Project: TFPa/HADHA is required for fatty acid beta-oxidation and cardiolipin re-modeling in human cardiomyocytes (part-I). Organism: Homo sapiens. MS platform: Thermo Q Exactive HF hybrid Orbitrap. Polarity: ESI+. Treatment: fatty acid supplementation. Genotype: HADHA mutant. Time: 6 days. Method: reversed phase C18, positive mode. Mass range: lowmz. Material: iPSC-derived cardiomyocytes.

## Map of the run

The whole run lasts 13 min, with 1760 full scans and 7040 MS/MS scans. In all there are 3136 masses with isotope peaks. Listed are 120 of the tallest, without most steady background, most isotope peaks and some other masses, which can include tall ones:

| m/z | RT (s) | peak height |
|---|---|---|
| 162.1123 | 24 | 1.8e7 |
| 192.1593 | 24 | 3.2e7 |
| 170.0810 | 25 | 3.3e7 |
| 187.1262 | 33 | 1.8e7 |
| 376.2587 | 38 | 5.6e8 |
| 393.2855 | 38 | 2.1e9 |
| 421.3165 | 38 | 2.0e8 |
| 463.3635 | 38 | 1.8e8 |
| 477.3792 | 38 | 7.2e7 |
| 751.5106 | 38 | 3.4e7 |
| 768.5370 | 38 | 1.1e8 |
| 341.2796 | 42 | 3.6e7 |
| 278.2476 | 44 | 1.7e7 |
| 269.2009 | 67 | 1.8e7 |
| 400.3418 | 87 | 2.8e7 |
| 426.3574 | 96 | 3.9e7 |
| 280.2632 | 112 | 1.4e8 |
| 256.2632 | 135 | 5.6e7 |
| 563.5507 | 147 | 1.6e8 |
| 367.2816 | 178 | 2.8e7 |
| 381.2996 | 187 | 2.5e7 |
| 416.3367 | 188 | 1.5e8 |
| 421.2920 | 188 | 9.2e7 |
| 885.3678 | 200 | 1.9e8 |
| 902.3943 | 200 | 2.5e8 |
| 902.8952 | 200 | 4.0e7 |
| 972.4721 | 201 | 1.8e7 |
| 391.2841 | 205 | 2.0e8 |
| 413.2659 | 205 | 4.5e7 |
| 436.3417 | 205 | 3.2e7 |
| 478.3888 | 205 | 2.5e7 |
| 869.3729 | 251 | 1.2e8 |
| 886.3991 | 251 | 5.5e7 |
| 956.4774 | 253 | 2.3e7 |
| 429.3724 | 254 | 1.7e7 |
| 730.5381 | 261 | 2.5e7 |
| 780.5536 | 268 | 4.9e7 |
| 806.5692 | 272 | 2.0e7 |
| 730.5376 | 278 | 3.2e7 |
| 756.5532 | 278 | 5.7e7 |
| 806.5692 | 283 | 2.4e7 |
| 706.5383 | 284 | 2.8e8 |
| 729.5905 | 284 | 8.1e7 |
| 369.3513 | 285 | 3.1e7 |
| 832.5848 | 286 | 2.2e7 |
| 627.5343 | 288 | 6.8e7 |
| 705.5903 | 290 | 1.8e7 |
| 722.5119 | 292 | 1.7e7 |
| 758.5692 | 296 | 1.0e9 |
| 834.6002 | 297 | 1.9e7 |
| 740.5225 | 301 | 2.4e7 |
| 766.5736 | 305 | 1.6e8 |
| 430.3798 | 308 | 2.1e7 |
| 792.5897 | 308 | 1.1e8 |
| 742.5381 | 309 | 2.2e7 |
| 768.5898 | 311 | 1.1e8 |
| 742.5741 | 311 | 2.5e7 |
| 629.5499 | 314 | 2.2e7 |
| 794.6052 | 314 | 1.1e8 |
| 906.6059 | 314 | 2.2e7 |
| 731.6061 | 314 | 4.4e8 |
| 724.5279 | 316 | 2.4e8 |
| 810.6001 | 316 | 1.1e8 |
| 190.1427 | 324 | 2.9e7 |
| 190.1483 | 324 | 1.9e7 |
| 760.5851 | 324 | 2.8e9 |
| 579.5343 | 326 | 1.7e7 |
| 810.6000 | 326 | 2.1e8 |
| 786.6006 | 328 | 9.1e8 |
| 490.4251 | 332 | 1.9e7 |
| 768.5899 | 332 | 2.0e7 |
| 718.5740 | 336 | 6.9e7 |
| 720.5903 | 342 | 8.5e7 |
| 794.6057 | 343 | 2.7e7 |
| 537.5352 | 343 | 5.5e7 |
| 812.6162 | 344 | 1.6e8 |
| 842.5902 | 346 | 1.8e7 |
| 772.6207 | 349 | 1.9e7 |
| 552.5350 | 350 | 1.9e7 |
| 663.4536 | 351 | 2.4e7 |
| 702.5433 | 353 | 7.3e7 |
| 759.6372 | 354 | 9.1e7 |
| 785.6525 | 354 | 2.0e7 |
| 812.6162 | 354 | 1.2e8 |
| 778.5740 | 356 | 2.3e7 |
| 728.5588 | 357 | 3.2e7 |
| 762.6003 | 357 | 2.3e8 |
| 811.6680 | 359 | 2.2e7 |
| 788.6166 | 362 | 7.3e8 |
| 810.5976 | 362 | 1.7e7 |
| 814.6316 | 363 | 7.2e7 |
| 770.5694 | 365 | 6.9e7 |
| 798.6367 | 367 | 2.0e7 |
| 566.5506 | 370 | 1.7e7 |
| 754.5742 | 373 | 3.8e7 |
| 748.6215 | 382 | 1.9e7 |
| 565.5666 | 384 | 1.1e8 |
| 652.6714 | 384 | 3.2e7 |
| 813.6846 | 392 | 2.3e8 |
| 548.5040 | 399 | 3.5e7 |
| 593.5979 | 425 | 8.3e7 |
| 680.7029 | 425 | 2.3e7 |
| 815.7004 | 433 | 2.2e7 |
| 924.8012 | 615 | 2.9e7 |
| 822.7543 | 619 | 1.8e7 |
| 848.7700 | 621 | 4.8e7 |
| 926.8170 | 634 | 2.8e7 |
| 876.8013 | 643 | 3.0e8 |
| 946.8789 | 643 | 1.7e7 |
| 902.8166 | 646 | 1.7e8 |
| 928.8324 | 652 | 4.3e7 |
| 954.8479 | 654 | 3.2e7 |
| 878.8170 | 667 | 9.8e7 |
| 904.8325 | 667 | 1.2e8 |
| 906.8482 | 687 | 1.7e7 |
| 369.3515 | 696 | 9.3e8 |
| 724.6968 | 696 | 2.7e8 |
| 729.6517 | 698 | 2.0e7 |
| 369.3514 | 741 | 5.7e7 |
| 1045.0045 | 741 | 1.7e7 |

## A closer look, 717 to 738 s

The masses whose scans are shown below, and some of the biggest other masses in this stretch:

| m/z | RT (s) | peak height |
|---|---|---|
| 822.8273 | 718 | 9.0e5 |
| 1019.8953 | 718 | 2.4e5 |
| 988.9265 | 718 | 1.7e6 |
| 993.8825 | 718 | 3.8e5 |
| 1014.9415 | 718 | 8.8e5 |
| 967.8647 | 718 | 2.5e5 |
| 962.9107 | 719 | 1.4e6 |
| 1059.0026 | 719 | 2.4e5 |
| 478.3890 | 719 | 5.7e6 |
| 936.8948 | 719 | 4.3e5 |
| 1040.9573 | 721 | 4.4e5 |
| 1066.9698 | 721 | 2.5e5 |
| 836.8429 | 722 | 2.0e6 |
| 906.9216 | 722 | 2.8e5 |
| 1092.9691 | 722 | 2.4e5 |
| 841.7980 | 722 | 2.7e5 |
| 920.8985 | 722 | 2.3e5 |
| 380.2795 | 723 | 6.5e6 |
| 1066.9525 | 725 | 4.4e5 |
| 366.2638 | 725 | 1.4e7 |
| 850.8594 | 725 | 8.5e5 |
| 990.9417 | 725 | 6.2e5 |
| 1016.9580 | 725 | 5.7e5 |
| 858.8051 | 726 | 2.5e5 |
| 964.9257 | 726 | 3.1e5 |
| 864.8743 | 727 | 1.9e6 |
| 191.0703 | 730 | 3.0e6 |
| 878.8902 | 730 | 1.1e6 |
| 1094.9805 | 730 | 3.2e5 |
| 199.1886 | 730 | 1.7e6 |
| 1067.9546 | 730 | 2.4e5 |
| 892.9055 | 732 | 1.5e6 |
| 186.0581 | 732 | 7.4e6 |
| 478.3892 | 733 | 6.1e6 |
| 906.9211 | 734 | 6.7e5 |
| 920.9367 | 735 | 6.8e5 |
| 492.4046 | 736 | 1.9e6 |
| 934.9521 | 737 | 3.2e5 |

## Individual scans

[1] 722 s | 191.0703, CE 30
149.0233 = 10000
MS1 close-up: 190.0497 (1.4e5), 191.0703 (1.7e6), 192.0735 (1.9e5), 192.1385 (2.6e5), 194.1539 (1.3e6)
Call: The ion is C11H11O3+. (p = 0.99).
Chance of each structure for C11H12O4 [M+H-H2O]+:
2-propoxycarbonylbenzoic acid, CCCOC(=O)c1ccccc1C(=O)O 0.40
something else 0.60
Fragment ions:
149.0233 C8H5O3+ (C3H6 lost)

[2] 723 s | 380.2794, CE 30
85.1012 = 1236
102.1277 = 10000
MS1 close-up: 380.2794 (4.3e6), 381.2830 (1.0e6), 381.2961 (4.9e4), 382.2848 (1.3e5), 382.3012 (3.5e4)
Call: Tentative composition C22H38NO4+. (p = 0.82).
Fragment ions:
85.1012 C6H13+
102.1277 C6H16N+

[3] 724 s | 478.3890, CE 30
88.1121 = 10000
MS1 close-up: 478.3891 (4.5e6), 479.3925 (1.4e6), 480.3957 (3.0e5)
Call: Tentative composition C29H52NO4+. (p = 0.81).
Fragment ions:
88.1121 C5H14N+

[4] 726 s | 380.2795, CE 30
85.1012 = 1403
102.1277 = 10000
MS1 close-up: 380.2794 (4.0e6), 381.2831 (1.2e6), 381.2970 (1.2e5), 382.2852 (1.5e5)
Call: Tentative composition C22H38NO4+. (p = 0.74).
Fragment ions:
85.1012 C6H13+
102.1277 C6H16N+

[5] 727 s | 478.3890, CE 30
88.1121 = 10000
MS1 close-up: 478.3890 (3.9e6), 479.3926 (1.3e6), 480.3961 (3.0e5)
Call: Tentative composition C29H52NO4+. (p = 0.81).
Fragment ions:
88.1121 C5H14N+

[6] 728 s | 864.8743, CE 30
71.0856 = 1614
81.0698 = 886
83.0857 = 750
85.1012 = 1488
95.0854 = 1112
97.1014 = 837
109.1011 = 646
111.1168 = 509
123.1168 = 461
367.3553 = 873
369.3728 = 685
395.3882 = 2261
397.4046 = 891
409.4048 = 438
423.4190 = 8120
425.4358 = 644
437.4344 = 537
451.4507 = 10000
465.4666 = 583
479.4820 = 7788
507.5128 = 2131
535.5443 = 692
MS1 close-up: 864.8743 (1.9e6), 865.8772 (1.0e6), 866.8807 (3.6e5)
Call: Low-mass fragments fit 111.1168 C8H15+, 109.1011 C8H13+, 97.1014 C7H13+, 95.0854 C7H11+, 85.1012 C6H13+, 83.0857 C6H11+, 81.0698 C6H9+, 71.0856 C5H11+. No formula scored well. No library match.

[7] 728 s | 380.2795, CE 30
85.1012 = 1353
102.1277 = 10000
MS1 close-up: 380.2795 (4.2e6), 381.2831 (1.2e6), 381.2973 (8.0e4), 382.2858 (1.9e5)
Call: Tentative composition C22H38NO4+. (p = 0.74).
Fragment ions:
85.1012 C6H13+
102.1277 C6H16N+

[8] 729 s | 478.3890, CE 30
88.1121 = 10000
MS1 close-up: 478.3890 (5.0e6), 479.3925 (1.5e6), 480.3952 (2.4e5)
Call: Tentative composition C29H52NO4+. (p = 0.81).
Fragment ions:
88.1121 C5H14N+

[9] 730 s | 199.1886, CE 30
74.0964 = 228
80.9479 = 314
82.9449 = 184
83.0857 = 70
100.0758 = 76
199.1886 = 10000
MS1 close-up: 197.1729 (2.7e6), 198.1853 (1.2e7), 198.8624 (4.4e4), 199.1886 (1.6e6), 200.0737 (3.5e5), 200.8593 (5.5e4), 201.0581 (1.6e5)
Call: Low-mass fragments fit 74.0964 C4H12N+. No formula scored well. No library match.

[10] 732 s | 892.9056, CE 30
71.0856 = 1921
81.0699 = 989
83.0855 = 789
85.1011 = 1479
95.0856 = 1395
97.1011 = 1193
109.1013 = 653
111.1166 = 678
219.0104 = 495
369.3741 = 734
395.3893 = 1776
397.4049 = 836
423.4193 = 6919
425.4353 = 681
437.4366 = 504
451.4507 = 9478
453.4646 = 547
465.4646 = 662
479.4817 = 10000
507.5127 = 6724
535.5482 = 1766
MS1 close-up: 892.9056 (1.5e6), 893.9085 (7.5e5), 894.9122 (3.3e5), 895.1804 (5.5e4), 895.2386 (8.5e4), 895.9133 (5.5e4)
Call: Low-mass fragments fit 111.1166 C8H15+, 109.1013 C8H13+, 97.1011 C7H13+, 95.0856 C7H11+, 85.1011 C6H13+, 83.0855 C6H11+, 81.0699 C6H9+, 71.0856 C5H11+. No formula scored well. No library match.

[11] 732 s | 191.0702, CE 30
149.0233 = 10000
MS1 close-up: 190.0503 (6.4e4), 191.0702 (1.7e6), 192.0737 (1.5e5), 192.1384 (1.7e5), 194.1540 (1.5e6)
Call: The ion is C11H11O3+. (p = 0.99).
Chance of each structure for C11H12O4 [M+H-H2O]+:
2-propoxycarbonylbenzoic acid, CCCOC(=O)c1ccccc1C(=O)O 0.40
something else 0.60
Fragment ions:
149.0233 C8H5O3+ (C3H6 lost)

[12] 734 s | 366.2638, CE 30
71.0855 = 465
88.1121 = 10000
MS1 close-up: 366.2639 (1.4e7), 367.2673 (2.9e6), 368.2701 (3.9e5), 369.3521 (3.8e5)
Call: Tentative composition C21H36NO4+. (p = 0.90).
Fragment ions:
71.0855 C5H11+
88.1121 C5H14N+

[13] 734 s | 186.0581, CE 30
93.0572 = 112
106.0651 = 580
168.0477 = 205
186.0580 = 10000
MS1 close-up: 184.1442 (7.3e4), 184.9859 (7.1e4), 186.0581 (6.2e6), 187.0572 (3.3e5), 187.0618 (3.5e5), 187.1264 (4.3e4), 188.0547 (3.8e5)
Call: Tentative composition C8H12NO2S+. This spectrum alone may not be enough to confirm it. (p = 0.81).
Fragment ions:
93.0572 C6H7N+•
106.0651 C7H8N+ (CH4O2S lost)
168.0477 C8H10NOS+ (H2O lost)
186.0580 C8H12NO2S+ precursor

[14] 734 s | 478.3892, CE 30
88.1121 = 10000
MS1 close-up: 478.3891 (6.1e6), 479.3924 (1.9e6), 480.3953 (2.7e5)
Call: Tentative composition C29H52NO4+. (p = 0.81).
Fragment ions:
88.1121 C5H14N+

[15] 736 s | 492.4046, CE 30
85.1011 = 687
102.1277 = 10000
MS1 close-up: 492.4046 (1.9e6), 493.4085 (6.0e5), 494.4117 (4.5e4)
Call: Tentative composition C30H54NO4+. (p = 0.64).
Fragment ions:
85.1011 C6H13+
102.1277 C6H16N+

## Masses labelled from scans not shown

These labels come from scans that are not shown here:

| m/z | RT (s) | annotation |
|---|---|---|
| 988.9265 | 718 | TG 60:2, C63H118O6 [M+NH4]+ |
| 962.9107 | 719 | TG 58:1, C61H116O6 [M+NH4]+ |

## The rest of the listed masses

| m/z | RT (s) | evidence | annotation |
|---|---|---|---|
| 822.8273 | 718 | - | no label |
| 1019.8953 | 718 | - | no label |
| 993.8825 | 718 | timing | probably [M+Na]+ of the molecule that gives 988.9265 (TG 60:2) |
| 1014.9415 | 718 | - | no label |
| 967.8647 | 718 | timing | probably [M+Na]+ of the molecule that gives 962.9107 (TG 58:1) |
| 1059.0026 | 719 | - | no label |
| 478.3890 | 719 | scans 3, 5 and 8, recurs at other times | tentatively C29H52NO4+ (perhaps background, or a peak's tail) |
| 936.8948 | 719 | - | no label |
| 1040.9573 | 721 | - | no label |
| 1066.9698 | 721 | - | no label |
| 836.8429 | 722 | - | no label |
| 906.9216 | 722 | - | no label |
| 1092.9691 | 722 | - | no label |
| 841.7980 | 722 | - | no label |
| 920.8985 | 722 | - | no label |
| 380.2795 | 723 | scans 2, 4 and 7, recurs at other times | tentatively C22H38NO4+ (perhaps background, or a peak's tail) |
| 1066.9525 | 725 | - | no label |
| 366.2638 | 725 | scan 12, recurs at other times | tentatively C21H36NO4+ (perhaps background, or a peak's tail) |
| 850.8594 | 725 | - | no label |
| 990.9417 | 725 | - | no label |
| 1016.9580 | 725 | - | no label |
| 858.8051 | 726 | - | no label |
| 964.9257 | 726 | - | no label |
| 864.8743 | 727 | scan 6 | no label |
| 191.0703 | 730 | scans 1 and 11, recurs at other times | C11H11O3+ (perhaps background, or a peak's tail) |
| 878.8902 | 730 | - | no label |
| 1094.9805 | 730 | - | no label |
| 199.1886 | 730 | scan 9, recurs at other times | no label (perhaps background, or a peak's tail) |
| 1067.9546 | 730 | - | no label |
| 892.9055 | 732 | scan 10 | no label |
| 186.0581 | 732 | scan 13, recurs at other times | tentatively C8H12NO2S+ (perhaps background, or a peak's tail) |
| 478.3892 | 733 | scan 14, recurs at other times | tentatively C29H52NO4+ (perhaps background, or a peak's tail) |
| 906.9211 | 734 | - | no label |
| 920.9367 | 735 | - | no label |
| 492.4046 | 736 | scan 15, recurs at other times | tentatively C30H54NO4+ (perhaps background, or a peak's tail) |
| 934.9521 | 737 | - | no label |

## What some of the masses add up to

- At 718 s, 2 masses probably come from one molecule, TG 60:2 (C63H118O6): 988.9265 [M+NH4]+ and 993.8825 [M+Na]+.
- At 719 s, 2 masses probably come from one molecule, TG 58:1 (C61H116O6): 962.9107 [M+NH4]+ and 967.8647 [M+Na]+.